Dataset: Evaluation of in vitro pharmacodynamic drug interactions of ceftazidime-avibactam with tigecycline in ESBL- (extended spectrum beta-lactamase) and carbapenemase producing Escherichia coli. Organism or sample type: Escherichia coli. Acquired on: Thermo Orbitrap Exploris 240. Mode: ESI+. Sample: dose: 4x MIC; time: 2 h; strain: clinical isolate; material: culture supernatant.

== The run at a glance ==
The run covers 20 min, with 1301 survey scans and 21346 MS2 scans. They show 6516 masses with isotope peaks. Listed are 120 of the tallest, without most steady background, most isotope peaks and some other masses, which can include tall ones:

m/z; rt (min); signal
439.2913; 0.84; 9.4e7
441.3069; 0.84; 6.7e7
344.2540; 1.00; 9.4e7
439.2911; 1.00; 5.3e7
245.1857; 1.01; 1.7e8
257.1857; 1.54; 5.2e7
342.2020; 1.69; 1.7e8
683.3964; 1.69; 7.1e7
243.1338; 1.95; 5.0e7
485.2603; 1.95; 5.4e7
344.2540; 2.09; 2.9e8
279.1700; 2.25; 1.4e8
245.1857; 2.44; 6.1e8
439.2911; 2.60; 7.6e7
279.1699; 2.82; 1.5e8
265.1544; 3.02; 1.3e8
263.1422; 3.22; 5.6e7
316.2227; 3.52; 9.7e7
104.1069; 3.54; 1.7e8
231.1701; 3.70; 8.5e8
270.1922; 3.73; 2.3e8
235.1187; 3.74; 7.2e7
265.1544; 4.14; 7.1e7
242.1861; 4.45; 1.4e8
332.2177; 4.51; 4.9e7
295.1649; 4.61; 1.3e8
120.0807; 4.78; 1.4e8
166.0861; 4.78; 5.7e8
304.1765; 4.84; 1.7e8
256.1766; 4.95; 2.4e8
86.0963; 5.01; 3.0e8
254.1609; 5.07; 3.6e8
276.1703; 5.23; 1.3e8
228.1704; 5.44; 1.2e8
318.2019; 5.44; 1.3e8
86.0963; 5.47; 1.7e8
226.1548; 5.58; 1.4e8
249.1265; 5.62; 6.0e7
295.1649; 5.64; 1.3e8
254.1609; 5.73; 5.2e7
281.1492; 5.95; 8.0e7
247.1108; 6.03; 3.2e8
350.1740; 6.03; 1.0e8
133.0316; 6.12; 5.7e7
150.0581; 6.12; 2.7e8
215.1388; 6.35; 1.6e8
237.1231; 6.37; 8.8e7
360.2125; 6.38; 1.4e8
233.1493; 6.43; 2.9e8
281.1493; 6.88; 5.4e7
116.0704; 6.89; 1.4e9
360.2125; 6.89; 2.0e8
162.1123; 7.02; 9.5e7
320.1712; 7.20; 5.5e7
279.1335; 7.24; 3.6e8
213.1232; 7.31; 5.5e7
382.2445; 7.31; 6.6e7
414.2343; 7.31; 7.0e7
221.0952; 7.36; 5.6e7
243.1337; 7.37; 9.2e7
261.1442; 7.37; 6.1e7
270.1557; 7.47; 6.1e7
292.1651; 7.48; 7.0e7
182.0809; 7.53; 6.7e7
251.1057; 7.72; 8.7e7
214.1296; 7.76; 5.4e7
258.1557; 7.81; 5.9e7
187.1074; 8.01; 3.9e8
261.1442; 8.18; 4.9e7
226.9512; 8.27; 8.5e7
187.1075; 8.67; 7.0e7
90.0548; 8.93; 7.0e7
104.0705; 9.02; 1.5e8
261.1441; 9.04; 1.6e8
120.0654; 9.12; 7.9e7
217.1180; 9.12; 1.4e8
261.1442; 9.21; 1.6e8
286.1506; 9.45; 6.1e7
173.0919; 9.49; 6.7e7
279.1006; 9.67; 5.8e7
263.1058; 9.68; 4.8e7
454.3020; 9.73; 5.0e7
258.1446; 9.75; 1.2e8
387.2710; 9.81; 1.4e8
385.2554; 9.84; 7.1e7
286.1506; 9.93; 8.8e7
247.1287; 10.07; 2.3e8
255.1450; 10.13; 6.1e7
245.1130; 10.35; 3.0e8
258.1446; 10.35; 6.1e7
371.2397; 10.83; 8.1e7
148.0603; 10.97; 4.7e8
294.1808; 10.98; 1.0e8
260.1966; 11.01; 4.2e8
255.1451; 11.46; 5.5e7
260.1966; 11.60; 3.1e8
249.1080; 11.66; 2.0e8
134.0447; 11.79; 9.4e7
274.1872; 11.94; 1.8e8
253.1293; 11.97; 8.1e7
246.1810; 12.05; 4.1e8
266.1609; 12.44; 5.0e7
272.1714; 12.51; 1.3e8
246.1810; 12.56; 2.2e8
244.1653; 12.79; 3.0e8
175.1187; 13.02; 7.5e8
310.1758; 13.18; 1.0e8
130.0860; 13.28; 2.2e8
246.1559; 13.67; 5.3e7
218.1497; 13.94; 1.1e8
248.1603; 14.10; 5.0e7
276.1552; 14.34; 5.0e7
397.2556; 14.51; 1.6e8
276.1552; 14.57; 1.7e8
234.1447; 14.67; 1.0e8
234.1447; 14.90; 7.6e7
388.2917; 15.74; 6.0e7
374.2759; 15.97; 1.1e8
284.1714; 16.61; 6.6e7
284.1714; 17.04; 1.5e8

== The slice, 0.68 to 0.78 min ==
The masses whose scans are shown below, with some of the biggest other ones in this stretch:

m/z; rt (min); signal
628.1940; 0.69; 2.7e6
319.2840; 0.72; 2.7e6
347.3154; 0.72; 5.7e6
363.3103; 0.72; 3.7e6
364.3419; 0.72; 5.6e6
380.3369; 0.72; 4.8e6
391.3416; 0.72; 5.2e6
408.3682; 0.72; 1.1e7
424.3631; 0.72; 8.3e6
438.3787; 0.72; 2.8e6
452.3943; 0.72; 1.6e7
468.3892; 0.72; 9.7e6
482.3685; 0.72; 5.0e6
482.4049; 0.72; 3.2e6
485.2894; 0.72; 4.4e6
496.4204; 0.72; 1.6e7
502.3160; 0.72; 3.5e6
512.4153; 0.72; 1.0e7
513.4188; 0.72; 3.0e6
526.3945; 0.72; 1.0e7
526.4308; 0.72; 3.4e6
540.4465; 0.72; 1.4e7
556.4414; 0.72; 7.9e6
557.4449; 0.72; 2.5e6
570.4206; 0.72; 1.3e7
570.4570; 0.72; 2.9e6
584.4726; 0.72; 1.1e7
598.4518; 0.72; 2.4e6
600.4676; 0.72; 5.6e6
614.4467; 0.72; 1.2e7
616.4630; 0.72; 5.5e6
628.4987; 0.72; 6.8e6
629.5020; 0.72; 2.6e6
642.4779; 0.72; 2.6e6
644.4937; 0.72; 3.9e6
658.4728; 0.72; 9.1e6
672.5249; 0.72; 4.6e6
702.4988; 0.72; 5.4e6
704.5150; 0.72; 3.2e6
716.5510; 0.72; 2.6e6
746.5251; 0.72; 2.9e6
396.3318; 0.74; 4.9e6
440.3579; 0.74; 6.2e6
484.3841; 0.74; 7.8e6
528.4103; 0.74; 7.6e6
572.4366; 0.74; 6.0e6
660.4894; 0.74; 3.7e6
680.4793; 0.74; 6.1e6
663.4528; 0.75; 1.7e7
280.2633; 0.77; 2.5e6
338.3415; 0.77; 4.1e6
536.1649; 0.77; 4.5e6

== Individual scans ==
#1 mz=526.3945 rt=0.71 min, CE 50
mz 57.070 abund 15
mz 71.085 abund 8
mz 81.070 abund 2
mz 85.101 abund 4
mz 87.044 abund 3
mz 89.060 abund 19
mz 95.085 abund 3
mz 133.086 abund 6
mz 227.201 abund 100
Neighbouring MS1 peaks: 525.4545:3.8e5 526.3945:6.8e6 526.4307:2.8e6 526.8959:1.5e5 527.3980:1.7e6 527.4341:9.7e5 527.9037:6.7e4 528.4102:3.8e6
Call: Likely CCCCCCCCCCCC(=O)OCCOCCOCCOCCOCCOCCOCCO or a close isomer (C26H52O9, [M+NH4]+). Confidence 0.74.
Peak formulas, by exact mass: 57.070 = C4H9+ | 71.085 = C5H11+ | 85.101 = C6H13+ | 89.060 = C4H9O2+ | 133.086 = C6H13O3+ | 227.201 = C14H27O2+

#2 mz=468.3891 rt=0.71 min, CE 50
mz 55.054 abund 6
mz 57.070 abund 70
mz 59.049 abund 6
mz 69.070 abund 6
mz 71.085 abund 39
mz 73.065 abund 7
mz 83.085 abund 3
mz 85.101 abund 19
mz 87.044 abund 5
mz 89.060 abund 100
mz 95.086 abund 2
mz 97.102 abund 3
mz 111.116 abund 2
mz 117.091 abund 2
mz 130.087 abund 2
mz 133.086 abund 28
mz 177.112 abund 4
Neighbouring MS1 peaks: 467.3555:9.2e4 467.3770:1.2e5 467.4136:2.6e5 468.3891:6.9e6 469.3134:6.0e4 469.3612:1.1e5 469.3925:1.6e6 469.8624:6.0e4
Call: [M+NH4]+ of C24H50O7; a weak lead is Hexaethylene glycol monododecyl ether, CCCCCCCCCCCCOCCOCCOCCOCCOCCOCCO or something close to it. Confidence 0.55.
Peak formulas, by exact mass: 55.054 = C4H7+ | 57.070 = C4H9+ | 59.049 = C3H7O+ | 69.070 = C5H9+ | 71.085 = C5H11+ | 73.065 = C4H9O+ | 85.101 = C6H13+ | 87.044 = C4H7O2+

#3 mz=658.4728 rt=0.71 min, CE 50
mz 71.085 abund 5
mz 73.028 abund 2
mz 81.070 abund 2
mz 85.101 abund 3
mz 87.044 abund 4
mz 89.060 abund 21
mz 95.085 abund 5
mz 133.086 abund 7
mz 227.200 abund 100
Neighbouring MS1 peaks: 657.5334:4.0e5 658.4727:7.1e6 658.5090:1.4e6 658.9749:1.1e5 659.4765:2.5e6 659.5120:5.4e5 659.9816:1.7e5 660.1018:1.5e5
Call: Likely CCCCCCCCCCCC(=O)OCCOCCOCCOCCOCCOCCOCCOCCOCCOCCO or a close isomer (C32H64O12, [M+NH4]+). Confidence 0.74. Likely class: Fatty Acyls.
Peak formulas, by exact mass: 71.085 = C5H11+ | 89.060 = C4H9O2+ | 95.085 = C7H11+ | 133.086 = C6H13O3+ | 227.200 = C14H27O2+

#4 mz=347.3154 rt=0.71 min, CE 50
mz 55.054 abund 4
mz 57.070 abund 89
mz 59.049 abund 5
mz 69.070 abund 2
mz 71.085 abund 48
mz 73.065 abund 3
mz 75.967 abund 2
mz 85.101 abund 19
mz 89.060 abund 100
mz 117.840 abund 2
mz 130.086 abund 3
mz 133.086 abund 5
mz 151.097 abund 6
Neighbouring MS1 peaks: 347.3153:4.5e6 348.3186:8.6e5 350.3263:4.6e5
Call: [M+H]+ of C20H42O4; a weak lead is 2-[2-(2-tetradecoxyethoxy)ethoxy]ethanol, CCCCCCCCCCCCCCOCCOCCOCCO or something close to it. Confidence 0.70.
Peak formulas, by exact mass: 57.070 = C4H9+ | 59.049 = C3H7O+ | 71.085 = C5H11+ | 85.101 = C6H13+ | 151.097 = C6H15O4+

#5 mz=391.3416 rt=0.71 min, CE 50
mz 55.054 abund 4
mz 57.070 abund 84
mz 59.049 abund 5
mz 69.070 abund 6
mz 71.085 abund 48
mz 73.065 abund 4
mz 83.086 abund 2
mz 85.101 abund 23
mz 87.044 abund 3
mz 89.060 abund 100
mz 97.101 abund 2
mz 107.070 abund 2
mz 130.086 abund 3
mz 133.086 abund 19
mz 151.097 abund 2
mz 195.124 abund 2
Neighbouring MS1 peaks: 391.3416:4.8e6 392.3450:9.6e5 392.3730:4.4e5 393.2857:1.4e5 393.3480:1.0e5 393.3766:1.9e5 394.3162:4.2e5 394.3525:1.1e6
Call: [M+H]+ of C22H46O5; a weak lead is 2-[2-[2-(2-tetradecoxyethoxy)ethoxy]ethoxy]ethanol, CCCCCCCCCCCCCCOCCOCCOCCOCCO or something close to it. Confidence 0.65.
Peak formulas, by exact mass: 55.054 = C4H7+ | 57.070 = C4H9+ | 59.049 = C3H7O+ | 69.070 = C5H9+ | 71.085 = C5H11+ | 85.101 = C6H13+

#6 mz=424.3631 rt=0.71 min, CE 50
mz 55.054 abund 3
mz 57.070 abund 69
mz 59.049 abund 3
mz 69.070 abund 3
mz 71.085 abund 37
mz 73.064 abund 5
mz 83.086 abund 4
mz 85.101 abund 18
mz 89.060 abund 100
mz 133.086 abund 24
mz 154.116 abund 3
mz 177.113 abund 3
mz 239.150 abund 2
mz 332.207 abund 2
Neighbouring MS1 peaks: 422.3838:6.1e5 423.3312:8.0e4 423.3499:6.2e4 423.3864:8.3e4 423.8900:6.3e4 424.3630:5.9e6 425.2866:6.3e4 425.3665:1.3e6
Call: [M+NH4]+ of C22H46O6; a weak lead is Laureth-5, CCCCCCCCCCCCOCCOCCOCCOCCOCCO or something close to it. Confidence 0.68. Likely class: Organooxygen compounds.
Peak formulas, by exact mass: 57.070 = C4H9+ | 71.085 = C5H11+ | 73.064 = C4H9O+ | 85.101 = C6H13+

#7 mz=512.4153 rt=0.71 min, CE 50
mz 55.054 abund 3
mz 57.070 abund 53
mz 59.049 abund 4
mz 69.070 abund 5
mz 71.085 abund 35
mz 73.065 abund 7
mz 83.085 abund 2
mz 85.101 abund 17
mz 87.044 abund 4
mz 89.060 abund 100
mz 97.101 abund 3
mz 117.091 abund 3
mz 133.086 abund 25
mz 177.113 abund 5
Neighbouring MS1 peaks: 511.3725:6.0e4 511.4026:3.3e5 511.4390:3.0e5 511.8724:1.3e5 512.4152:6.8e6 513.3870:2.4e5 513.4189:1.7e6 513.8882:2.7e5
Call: [M+NH4]+ of C26H54O8; a weak lead is Dodecylheptaglycol, CCCCCCCCCCCCOCCOCCOCCOCCOCCOCCOCCO or something close to it. Confidence 0.53.
Peak formulas, by exact mass: 57.070 = C4H9+ | 69.070 = C5H9+ | 71.085 = C5H11+ | 73.065 = C4H9O+ | 85.101 = C6H13+ | 87.044 = C4H7O2+ | 89.060 = C4H9O2+ | 133.086 = C6H13O3+

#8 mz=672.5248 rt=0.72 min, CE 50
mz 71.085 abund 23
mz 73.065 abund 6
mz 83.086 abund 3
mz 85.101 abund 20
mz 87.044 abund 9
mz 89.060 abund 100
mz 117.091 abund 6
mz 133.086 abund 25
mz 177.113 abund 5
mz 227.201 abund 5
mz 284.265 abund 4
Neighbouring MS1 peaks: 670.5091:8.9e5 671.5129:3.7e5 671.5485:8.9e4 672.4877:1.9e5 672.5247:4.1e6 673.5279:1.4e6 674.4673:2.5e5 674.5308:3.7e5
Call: [M+NH4]+ of C34H70O11; a weak lead is CCCCCCCCCCCCCCOCCOCCOCCOCCOCCOCCOCCOCCOCCOCCO or something close to it. Confidence 0.59.
Peak formulas, by exact mass: 71.085 = C5H11+ | 73.065 = C4H9O+ | 85.101 = C6H13+ | 87.044 = C4H7O2+ | 89.060 = C4H9O2+ | 117.091 = C6H13O2+ | 133.086 = C6H13O3+ | 177.113 = C8H17O4+ | 227.201 = C14H27O2+

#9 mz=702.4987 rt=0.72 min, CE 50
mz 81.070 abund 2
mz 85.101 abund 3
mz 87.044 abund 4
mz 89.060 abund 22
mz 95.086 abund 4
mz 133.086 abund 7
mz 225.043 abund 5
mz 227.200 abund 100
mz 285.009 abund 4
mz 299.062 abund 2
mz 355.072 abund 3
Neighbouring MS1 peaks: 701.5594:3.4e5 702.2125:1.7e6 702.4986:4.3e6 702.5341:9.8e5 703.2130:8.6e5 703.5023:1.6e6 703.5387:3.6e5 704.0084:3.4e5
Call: Likely CCCCCCCCCCCC(=O)OCCOCCOCCOCCOCCOCCOCCOCCOCCOCCOCCO or a close isomer (C34H68O13, [M+NH4]+). Confidence 0.73.
Peak formulas, by exact mass: 89.060 = C4H9O2+ | 133.086 = C6H13O3+ | 227.200 = C14H27O2+

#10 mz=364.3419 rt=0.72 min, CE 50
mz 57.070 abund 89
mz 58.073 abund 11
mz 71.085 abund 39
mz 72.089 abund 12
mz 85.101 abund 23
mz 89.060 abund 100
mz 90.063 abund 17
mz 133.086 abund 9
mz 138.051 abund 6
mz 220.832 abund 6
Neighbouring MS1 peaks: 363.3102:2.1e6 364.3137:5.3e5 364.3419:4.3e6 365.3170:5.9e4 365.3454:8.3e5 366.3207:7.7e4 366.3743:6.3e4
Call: Elutes with scan 4, and together they fit one molecule, C20H42O4, as [M+H]+ there and [M+NH4]+ here. [M+NH4]+ of C20H42O4; a weak lead is 2-[2-(2-tetradecoxyethoxy)ethoxy]ethanol, CCCCCCCCCCCCCCOCCOCCOCCO or something close to it. Confidence 0.53. Likely class: Organooxygen compounds.
Peak formulas, by exact mass: 57.070 = C4H9+ | 71.085 = C5H11+ | 85.101 = C6H13+

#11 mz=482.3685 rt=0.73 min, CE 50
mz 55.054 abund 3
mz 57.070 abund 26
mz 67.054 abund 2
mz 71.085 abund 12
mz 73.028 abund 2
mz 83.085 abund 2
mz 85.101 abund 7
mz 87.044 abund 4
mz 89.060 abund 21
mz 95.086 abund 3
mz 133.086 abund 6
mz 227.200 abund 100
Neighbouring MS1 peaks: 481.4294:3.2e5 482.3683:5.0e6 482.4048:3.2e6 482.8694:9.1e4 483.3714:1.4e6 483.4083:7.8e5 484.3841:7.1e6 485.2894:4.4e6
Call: [M+NH4]+ of C24H48O8; a weak lead is CCCCCCCCCCCC(=O)OCCOCCOCCOCCOCCOCCO or something close to it. Confidence 0.51.
Peak formulas, by exact mass: 57.070 = C4H9+ | 71.085 = C5H11+ | 85.101 = C6H13+ | 87.044 = C4H7O2+ | 89.060 = C4H9O2+ | 133.086 = C6H13O3+ | 227.200 = C14H27O2+

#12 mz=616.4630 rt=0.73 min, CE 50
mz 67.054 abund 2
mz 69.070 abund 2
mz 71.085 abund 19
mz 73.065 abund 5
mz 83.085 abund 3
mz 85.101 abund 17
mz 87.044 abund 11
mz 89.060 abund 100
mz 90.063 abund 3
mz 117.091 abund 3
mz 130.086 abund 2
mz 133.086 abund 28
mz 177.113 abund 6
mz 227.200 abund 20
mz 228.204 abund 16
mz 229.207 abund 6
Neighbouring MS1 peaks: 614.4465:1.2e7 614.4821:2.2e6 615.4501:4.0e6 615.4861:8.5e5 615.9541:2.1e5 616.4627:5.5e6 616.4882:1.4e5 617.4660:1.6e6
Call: Ion C30H66NO11+, likely [M+NH4]+ of C30H62O11; structure open. Confidence 0.94.
Structure candidates for C30H62O11 [M+NH4]+, most likely first: CCCCCCCCCCOCCOCCOCCOCCOCCOCCOCCOCCOCCOCCO: 0.46 | other: 0.54
Peak formulas, by exact mass: 71.085 = C5H11+ | 73.065 = C4H9O+ | 85.101 = C6H13+ | 87.044 = C4H7O2+ | 89.060 = C4H9O2+ | 133.086 = C6H13O3+ | 177.113 = C8H17O4+ | 227.200 = C14H27O2+

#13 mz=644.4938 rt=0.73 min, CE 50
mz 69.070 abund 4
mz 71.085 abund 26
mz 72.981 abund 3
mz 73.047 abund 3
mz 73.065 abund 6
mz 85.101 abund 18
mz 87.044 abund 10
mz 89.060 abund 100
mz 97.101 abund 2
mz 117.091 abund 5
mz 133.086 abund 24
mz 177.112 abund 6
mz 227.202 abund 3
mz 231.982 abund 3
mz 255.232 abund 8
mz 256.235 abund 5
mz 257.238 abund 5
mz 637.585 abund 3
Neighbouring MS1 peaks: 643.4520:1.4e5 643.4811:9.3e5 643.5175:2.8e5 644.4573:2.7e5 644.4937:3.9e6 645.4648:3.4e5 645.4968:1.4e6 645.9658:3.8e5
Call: [M+NH4]+ of C32H66O11; a weak lead is CCCCCCCCCCCCOCCOCCOCCOCCOCCOCCOCCOCCOCCOCCO or something close to it. Confidence 0.51.
Peak formulas, by exact mass: 71.085 = C5H11+ | 73.065 = C4H9O+ | 85.101 = C6H13+ | 87.044 = C4H7O2+ | 89.060 = C4H9O2+ | 117.091 = C6H13O2+ | 133.086 = C6H13O3+ | 177.112 = C8H17O4+ | 255.232 = C16H31O2+

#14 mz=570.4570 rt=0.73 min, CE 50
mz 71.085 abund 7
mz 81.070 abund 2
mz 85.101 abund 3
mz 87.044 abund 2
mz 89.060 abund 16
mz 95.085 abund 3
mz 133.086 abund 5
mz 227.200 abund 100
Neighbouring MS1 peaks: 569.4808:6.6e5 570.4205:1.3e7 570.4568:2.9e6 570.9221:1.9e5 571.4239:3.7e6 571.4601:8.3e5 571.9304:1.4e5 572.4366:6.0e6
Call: Ion C29H64NO9+, likely [M+NH4]+ of C29H60O9; structure open. Confidence 0.93.
Structure candidates for C29H60O9 [M+NH4]+, most likely first: CCCCCCCCCCCCCOCCOCCOCCOCCOCCOCCOCCOCCO: 0.26 | CC(C)CCCCCCCCCCOCCOCCOCCOCCOCCOCCOCCOCCO: 0.06 | CCCCCCCCCCOCCOCCOCCOCCOCCOCCOCCOCCOC(C)C: 0.05 | CCCCCCCCCCCOCCOCCOCCOCCOCCOCCOCCOCCOCC (in silico): 0.03 | other: 0.60
Peak formulas, by exact mass: 71.085 = C5H11+ | 89.060 = C4H9O2+ | 133.086 = C6H13O3+ | 227.200 = C14H27O2+

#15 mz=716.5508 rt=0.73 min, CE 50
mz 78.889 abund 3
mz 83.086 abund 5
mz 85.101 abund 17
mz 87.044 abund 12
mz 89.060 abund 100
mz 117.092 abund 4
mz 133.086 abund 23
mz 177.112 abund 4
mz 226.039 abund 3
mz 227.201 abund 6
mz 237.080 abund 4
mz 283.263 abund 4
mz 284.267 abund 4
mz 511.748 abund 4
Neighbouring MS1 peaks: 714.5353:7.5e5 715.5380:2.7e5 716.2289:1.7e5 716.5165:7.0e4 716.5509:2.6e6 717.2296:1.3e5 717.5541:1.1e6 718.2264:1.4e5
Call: [M+NH4]+ of C36H74O12; a weak lead is CCCCCCCCCCCCCCOCCOCCOCCOCCOCCOCCOCCOCCOCCOCCOCCO or something close to it. Confidence 0.67.
Peak formulas, by exact mass: 83.086 = C6H11+ | 85.101 = C6H13+ | 87.044 = C4H7O2+ | 89.060 = C4H9O2+ | 133.086 = C6H13O3+ | 177.112 = C8H17O4+ | 227.201 = C14H27O2+ | 283.263 = C18H35O2+

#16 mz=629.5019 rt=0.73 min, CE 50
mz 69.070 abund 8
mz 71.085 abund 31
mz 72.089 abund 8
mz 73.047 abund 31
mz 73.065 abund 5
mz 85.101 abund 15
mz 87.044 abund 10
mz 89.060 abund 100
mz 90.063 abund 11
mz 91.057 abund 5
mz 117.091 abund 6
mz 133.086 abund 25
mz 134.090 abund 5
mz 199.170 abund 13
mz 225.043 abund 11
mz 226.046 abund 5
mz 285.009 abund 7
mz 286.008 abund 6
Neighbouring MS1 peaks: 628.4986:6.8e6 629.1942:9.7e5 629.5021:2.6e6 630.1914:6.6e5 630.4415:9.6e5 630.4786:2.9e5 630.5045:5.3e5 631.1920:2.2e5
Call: Ion C32H70NO10+, likely [M+NH4]+ of C32H66O10; structure open. The selected precursor is its M+1 isotope peak. Confidence 0.83.

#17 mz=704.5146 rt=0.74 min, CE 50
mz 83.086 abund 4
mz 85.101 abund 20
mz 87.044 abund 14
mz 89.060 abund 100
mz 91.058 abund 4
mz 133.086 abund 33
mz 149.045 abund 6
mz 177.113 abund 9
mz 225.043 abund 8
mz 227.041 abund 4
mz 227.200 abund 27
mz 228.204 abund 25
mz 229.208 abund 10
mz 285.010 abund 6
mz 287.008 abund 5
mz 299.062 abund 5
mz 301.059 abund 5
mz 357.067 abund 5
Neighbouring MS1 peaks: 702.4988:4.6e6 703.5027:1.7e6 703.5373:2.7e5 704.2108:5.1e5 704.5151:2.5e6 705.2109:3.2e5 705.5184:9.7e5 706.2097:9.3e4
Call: Tentative composition C34H74NO13+. Confidence 0.58.
Peak formulas, by exact mass: 83.086 = C6H11+ | 85.101 = C6H13+ | 87.044 = C4H7O2+ | 89.060 = C4H9O2+ | 133.086 = C6H13O3+ | 149.045 = C5H9O5+ | 177.113 = C8H17O4+ | 227.200 = C14H27O2+

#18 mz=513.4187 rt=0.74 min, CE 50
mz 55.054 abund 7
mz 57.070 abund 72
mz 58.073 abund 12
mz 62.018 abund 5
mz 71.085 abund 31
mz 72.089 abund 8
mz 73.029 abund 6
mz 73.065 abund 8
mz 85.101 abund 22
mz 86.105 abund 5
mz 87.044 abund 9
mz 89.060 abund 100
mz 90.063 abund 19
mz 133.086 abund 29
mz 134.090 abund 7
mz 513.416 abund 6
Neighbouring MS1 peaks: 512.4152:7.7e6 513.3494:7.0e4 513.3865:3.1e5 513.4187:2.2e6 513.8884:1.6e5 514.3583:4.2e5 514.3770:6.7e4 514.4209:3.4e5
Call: Ion C26H58NO8+, likely [M+NH4]+ of C26H54O8; structure open. The selected precursor is its M+1 isotope peak. Confidence 0.90.

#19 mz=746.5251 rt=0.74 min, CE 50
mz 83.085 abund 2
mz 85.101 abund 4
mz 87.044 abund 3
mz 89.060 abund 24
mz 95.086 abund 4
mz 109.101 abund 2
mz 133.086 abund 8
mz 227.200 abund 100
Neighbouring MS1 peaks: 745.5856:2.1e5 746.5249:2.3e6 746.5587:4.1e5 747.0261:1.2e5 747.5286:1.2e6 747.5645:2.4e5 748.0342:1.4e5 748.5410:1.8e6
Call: [M+NH4]+ of C36H72O14; a weak lead is CCCCCCCCCCCC(=O)OCCOCCOCCOCCOCCOCCOCCOCCOCCOCCOCCOCCO or something close to it. Confidence 0.70. Likely class: Fatty Acyls.
Peak formulas, by exact mass: 89.060 = C4H9O2+ | 95.086 = C7H11+ | 133.086 = C6H13O3+ | 227.200 = C14H27O2+

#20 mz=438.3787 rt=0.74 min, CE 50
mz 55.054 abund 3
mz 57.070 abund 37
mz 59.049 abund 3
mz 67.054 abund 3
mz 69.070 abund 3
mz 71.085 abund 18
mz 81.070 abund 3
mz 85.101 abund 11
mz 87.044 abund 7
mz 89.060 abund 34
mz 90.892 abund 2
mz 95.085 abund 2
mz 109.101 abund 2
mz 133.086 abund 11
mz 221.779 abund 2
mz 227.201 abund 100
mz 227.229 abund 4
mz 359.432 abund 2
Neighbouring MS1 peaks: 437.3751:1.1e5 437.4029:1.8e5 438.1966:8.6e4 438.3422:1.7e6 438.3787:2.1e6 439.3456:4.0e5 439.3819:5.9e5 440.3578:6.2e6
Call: Ion C23H52NO6+, likely [M+NH4]+ of C23H48O6; structure open. Confidence 0.83.
Peak formulas, by exact mass: 57.070 = C4H9+ | 71.085 = C5H11+ | 85.101 = C6H13+ | 87.044 = C4H7O2+ | 227.201 = C14H27O2+

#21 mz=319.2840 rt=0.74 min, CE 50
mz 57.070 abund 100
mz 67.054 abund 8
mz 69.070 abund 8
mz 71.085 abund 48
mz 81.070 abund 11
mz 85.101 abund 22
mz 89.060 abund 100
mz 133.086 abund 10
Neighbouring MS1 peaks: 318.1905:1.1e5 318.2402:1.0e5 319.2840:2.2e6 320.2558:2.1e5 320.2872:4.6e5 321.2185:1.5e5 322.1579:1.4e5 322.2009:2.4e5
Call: Putatively Triethylene Glycol Monododecyl Ether (C18H38O4, [M+H]+): CCCCCCCCCCCCOCCOCCOCCO Branching and double-bond position are not determined by this spectrum.
Peak formulas, by exact mass: 57.070 = C4H9+ | 69.070 = C5H9+ | 71.085 = C5H11+ | 85.101 = C6H13+

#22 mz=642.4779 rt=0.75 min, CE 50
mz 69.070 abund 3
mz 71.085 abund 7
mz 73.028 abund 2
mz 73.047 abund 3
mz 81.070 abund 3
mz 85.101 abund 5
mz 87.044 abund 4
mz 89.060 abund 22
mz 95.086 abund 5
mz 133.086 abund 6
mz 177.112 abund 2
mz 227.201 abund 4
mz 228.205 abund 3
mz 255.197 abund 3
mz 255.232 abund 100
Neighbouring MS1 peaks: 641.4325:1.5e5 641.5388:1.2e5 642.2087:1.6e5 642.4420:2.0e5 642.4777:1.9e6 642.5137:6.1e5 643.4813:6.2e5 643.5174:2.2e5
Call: Likely CCCCCCCCCCCCCC(=O)OCCOCCOCCOCCOCCOCCOCCOCCOCCO or a close isomer (C32H64O11, [M+NH4]+). Confidence 0.70.
Peak formulas, by exact mass: 71.085 = C5H11+ | 85.101 = C6H13+ | 89.060 = C4H9O2+ | 95.086 = C7H11+ | 133.086 = C6H13O3+ | 227.201 = C14H27O2+ | 255.232 = C16H31O2+

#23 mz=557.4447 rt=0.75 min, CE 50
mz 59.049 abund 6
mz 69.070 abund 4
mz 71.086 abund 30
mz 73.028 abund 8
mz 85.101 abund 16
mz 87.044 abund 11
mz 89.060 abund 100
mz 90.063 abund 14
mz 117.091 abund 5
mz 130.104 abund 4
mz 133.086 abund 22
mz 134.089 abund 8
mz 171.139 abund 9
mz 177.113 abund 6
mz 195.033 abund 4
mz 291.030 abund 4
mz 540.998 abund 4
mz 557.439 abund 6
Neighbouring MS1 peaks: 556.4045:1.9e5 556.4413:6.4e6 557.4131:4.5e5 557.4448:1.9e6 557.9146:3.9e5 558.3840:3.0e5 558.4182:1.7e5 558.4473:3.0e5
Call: [M+NH4]+ of C28H58O9; a weak lead is Octaethylene glycol monododecyl ether, CCCCCCCCCCCCOCCOCCOCCOCCOCCOCCOCCOCCO or something close to it. Confidence 0.56. Likely class: Organooxygen compounds. The selected precursor is its M+1 isotope peak.

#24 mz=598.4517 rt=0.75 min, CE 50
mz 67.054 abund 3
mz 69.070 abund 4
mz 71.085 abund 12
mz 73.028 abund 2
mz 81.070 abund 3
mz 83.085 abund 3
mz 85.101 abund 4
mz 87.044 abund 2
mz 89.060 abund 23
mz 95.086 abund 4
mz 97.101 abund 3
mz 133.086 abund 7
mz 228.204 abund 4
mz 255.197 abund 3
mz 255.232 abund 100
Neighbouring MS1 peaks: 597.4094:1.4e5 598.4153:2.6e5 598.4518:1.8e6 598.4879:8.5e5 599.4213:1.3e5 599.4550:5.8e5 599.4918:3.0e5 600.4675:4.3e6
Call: Likely CCCCCCCCCCCCCC(=O)OCCOCCOCCOCCOCCOCCOCCOCCO or a close isomer (C30H60O10, [M+NH4]+). Confidence 0.73.
Peak formulas, by exact mass: 71.085 = C5H11+ | 85.101 = C6H13+ | 89.060 = C4H9O2+ | 133.086 = C6H13O3+ | 255.232 = C16H31O2+

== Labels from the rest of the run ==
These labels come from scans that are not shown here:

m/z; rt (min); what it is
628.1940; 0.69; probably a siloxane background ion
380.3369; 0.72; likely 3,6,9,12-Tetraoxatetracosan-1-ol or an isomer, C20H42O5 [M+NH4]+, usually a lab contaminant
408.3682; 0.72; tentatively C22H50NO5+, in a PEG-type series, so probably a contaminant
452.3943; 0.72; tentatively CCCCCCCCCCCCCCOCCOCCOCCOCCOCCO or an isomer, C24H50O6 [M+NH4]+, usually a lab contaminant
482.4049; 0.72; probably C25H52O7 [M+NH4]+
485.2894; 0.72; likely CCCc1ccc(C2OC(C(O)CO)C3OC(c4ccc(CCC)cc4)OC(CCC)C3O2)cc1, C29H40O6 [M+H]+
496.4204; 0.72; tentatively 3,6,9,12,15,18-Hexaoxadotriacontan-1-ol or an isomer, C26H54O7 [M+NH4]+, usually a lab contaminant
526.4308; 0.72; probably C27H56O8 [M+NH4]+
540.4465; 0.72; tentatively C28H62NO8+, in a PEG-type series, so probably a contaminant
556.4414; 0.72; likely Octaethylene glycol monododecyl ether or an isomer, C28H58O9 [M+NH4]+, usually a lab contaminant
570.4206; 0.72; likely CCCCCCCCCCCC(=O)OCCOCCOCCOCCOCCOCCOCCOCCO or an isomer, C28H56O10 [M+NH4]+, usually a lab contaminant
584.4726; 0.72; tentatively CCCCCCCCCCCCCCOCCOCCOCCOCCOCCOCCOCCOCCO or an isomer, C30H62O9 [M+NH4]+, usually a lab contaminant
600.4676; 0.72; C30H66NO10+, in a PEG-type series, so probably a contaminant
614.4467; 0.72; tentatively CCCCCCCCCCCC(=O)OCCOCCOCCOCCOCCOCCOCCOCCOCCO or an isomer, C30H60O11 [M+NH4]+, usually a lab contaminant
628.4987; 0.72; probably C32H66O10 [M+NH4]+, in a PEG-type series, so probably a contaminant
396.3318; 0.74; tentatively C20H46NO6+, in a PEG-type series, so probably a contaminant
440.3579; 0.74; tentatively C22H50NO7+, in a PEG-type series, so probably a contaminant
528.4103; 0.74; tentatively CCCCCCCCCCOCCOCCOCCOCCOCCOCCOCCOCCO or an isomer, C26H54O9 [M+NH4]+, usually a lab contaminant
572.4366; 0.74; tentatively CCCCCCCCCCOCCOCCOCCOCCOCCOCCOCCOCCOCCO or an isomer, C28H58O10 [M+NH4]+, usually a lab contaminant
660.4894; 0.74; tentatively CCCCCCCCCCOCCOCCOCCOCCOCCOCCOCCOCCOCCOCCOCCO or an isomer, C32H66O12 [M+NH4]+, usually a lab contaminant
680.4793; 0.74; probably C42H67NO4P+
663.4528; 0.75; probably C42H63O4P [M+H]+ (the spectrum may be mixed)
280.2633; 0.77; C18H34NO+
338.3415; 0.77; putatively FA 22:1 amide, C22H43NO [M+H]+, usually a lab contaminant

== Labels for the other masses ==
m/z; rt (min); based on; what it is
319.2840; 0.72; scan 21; putatively Triethylene Glycol Monododecyl Ether or an isomer, C18H38O4 [M+H]+, usually a lab contaminant
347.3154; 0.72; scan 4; tentatively 2-[2-(2-tetradecoxyethoxy)ethoxy]ethanol or an isomer, C20H42O4 [M+H]+, usually a lab contaminant
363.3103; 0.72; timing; probably [M+H]+ of the molecule that gives 380.3369 (likely 3,6,9,12-Tetraoxatetracosan-1-ol or an isomer), usually a lab contaminant
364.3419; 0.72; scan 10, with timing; probably [M+NH4]+ of the molecule that gives 347.3154 (tentatively 2-[2-(2-tetradecoxyethoxy)ethoxy]ethanol or an isomer), usually a lab contaminant
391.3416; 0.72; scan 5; tentatively 2-[2-[2-(2-tetradecoxyethoxy)ethoxy]ethoxy]ethanol or an isomer, C22H46O5 [M+H]+, usually a lab contaminant
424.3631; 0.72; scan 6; tentatively Laureth-5 or an isomer, C22H46O6 [M+NH4]+, usually a lab contaminant
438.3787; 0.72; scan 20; probably C23H48O6 [M+NH4]+
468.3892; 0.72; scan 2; tentatively Hexaethylene glycol monododecyl ether or an isomer, C24H50O7 [M+NH4]+, usually a lab contaminant
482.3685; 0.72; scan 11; tentatively CCCCCCCCCCCC(=O)OCCOCCOCCOCCOCCOCCO or an isomer, C24H48O8 [M+NH4]+, usually a lab contaminant
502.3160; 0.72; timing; probably [M+NH4]+ of the molecule that gives 485.2894 (C29H40O6)
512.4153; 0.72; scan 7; tentatively Dodecylheptaglycol or an isomer, C26H54O8 [M+NH4]+, usually a lab contaminant
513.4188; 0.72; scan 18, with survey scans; probably an isotope peak of 512.4153
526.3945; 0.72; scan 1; likely CCCCCCCCCCCC(=O)OCCOCCOCCOCCOCCOCCOCCO or an isomer, C26H52O9 [M+NH4]+, usually a lab contaminant
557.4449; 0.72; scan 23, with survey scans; probably an isotope peak of 556.4414
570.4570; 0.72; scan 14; probably C29H60O9 [M+NH4]+
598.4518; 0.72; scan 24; likely CCCCCCCCCCCCCC(=O)OCCOCCOCCOCCOCCOCCOCCOCCO or an isomer, C30H60O10 [M+NH4]+, usually a lab contaminant
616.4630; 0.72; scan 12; probably C30H62O11 [M+NH4]+, in a PEG-type series, so probably a contaminant
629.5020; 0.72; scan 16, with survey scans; probably an isotope peak of 628.4987
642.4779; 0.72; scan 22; likely CCCCCCCCCCCCCC(=O)OCCOCCOCCOCCOCCOCCOCCOCCOCCO or an isomer, C32H64O11 [M+NH4]+, usually a lab contaminant
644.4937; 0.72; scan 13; tentatively CCCCCCCCCCCCOCCOCCOCCOCCOCCOCCOCCOCCOCCOCCO or an isomer, C32H66O11 [M+NH4]+, usually a lab contaminant
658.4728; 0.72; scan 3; likely CCCCCCCCCCCC(=O)OCCOCCOCCOCCOCCOCCOCCOCCOCCOCCO or an isomer, C32H64O12 [M+NH4]+, usually a lab contaminant
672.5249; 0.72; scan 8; tentatively CCCCCCCCCCCCCCOCCOCCOCCOCCOCCOCCOCCOCCOCCOCCO or an isomer, C34H70O11 [M+NH4]+, usually a lab contaminant
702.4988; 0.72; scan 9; likely CCCCCCCCCCCC(=O)OCCOCCOCCOCCOCCOCCOCCOCCOCCOCCOCCO or an isomer, C34H68O13 [M+NH4]+, usually a lab contaminant
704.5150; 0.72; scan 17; tentatively C34H74NO13+, in a PEG-type series, so probably a contaminant
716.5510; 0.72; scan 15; tentatively CCCCCCCCCCCCCCOCCOCCOCCOCCOCCOCCOCCOCCOCCOCCOCCO or an isomer, C36H74O12 [M+NH4]+, usually a lab contaminant
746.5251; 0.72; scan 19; tentatively CCCCCCCCCCCC(=O)OCCOCCOCCOCCOCCOCCOCCOCCOCCOCCOCCOCCO or an isomer, C36H72O14 [M+NH4]+, usually a lab contaminant
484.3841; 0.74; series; probably a PEG-type polymer or detergent, in a series 44.026 Da apart in neutral mass
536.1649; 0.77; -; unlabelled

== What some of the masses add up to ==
- At 0.72 min, 2 masses probably come from one molecule, likely 3,6,9,12-Tetraoxatetracosan-1-ol or an isomer (C20H42O5), usually a lab contaminant: 380.3369 [M+NH4]+ and 363.3103 [M+H]+.
- At 0.72 min, 2 masses probably come from one molecule, likely CCCc1ccc(C2OC(C(O)CO)C3OC(c4ccc(CCC)cc4)OC(CCC)C3O2)cc1 (C29H40O6): 485.2894 [M+H]+ and 502.3160 [M+NH4]+.
- At 0.72 min, 2 masses probably come from one molecule, tentatively 2-[2-(2-tetradecoxyethoxy)ethoxy]ethanol or an isomer (C20H42O4), usually a lab contaminant: 347.3154 [M+H]+ and 364.3419 [M+NH4]+.